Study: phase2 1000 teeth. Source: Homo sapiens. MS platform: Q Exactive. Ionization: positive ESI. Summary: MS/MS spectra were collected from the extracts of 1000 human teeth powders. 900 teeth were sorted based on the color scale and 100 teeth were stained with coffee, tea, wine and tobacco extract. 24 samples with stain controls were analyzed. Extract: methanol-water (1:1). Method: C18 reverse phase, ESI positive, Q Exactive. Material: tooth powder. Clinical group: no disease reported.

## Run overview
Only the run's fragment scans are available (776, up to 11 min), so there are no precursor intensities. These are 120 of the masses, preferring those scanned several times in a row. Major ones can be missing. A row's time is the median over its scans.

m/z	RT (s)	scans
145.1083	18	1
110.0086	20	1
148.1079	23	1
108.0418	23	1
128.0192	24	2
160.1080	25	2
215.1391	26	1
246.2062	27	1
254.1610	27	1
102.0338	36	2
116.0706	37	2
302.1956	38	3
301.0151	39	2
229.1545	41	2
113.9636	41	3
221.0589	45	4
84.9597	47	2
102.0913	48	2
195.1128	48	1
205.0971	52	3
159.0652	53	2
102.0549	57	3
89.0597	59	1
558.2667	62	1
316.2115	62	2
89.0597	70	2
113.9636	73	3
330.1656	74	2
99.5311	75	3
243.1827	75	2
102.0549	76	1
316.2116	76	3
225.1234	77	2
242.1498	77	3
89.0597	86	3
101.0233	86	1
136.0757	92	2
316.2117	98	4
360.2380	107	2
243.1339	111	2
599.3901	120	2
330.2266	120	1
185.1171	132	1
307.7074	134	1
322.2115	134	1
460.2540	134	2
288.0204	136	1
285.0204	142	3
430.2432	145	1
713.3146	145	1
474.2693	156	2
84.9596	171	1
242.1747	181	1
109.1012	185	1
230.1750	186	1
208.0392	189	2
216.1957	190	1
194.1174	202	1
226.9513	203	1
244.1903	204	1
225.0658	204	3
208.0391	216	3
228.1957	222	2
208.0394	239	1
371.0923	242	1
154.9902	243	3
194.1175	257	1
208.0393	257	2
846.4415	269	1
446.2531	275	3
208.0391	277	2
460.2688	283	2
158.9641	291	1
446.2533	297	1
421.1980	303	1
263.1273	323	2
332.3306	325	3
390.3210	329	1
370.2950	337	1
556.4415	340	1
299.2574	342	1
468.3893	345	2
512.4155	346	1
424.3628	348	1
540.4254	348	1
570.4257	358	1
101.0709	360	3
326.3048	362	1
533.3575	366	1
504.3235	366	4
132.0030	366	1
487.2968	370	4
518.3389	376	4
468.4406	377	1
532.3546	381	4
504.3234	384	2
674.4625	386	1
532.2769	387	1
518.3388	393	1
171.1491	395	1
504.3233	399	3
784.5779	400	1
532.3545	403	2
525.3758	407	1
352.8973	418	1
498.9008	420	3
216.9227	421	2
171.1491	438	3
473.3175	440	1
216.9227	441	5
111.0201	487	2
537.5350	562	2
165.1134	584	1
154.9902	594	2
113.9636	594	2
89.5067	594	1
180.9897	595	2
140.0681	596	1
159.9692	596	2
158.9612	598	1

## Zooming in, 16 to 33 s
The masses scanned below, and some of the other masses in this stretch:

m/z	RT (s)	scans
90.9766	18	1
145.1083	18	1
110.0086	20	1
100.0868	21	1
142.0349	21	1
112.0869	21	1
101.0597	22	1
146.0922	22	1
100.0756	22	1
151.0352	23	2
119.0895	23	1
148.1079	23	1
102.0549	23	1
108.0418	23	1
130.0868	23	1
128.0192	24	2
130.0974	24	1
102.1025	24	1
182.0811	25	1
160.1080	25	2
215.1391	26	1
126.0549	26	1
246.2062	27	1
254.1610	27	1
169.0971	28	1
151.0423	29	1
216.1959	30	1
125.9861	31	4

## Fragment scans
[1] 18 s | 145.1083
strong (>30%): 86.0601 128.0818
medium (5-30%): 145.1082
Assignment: Likely 4-guanidinobutanamide, NC(=O)CCCN=C(N)N (C5H12N4O, [M+H]+).
Candidates for C5H12N4O [M+H]+, with the chance of each:
- 4-guanidinobutanamide, NC(=O)CCCN=C(N)N, p=0.86
- 4-(hydrazinylmethylideneamino)butanamide, NN=CNCCCC(N)=O, p=0.04
- not listed, p=0.10
Fragment ions:
- m/z 145.1082 C5H13N4O+ precursor
- m/z 128.0818 C5H10N3O+ (loss of NH3)
- m/z 86.0601 C4H8NO+ (loss of CH5N3)

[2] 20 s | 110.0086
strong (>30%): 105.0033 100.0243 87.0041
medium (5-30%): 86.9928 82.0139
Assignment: Likely magnesium adduct ion: MgC3H4NO2+.

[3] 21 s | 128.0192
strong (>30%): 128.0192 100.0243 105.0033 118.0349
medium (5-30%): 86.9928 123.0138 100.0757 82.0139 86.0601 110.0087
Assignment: Likely magnesium adduct ion: MgC3H6NO3+.

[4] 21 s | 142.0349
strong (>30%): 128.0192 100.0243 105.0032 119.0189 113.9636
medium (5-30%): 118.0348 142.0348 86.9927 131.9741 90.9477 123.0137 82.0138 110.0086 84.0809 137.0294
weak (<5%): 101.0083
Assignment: Likely magnesium adduct ion: MgC4H8NO3+.

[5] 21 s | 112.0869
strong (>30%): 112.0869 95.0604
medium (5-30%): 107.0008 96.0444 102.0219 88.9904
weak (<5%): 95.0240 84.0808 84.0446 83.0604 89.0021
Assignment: Likely Histamine, NCCc1c[nH]cn1 (C5H9N3, [M+H]+).

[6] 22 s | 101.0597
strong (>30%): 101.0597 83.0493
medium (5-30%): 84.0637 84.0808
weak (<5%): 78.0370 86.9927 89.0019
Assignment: Precursor loses H2O to 83.0493. No formula scored well. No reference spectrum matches.

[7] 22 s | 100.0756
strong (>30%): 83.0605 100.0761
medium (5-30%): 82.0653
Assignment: Composition C5H10NO+; not identified further.

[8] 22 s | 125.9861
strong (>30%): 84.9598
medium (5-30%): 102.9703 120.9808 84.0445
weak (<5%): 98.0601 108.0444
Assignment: Likely calcium adduct ion: CaC3H4NO2+.

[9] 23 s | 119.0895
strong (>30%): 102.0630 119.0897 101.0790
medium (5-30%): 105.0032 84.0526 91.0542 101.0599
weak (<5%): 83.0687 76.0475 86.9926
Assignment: Composition C5H12NO2+; not identified further. What was isolated is the M+1 isotope of that ion.

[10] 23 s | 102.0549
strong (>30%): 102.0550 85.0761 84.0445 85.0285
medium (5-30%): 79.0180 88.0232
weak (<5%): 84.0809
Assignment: Ion C4H8NO2+, likely [M+H]+ of C4H7NO2; structure open.
Candidates, with the chance of each:
- 4-aminobut-2-enoic acid, NCC=CC(=O)O as [M+H]+, p=0.04
- .gamma.-Amino-.beta.-hydroxybutyric acid, NCC(O)CC(=O)O as [M+H-H2O]+, p=0.04
- 2-aminocyclopropane-1-carboxylic acid, NC1CC1C(=O)O as [M+H]+, p=0.04
- not listed, p=0.88
Fragment ions:
- m/z 102.0550 C4H8NO2+ precursor
- m/z 85.0285 C4H5O2+ (loss of NH3)
- m/z 84.0445 C4H6NO+ (loss of H2O)

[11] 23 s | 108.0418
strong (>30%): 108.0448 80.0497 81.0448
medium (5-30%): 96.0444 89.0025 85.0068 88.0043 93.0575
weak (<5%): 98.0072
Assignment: No formula scored well. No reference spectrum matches.

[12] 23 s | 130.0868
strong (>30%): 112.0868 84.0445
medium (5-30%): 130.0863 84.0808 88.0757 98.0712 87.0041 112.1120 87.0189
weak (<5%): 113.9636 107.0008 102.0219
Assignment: Ion C6H12NO2+, likely [M+H]+ of C6H11NO2; structure open.

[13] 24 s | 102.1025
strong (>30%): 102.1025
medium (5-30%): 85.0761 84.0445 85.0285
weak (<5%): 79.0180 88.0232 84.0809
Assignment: Ion C4H12N3+, likely [M+H]+ of C4H11N3; structure open.

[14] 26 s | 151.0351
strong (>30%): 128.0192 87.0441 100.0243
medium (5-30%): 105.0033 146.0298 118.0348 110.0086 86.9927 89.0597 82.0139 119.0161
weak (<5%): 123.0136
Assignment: Likely magnesium adduct ion: MgC5H7N2O2+. A better scan would help confirm this.

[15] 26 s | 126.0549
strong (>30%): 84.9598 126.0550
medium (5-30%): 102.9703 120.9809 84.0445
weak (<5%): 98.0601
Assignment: Composition C6H8NO2+; not identified further. Some main peaks are unassigned, so the spectrum may be mixed.

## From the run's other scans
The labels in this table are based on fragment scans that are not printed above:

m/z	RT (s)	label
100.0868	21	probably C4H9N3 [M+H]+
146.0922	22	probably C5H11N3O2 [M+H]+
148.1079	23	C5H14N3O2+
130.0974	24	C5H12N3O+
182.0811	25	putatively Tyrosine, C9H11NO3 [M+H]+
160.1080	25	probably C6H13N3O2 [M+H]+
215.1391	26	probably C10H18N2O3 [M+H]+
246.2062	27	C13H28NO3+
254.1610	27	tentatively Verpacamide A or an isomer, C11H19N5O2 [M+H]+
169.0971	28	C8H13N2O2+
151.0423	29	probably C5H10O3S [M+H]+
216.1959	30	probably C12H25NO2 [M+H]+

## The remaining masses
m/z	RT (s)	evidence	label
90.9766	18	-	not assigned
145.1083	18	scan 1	likely 4-guanidinobutanamide, C5H12N4O [M+H]+
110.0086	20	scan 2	probably a magnesium adduct ion
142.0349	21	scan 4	probably a magnesium adduct ion
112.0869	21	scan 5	likely Histamine, C5H9N3 [M+H]+
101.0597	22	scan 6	not assigned
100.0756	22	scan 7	probably C5H10NO+
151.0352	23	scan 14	probably a magnesium adduct ion
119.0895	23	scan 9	perhaps an isotope peak of C5H12NO2+
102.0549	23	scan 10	probably C4H7NO2 [M+H]+
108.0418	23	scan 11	not assigned
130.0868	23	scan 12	probably C6H11NO2 [M+H]+
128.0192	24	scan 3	probably a magnesium adduct ion
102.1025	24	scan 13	probably C4H11N3 [M+H]+
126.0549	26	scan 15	probably C6H8NO2+ (the spectrum may be mixed)
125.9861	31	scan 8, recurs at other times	probably a calcium adduct ion (perhaps background, or a peak's tail)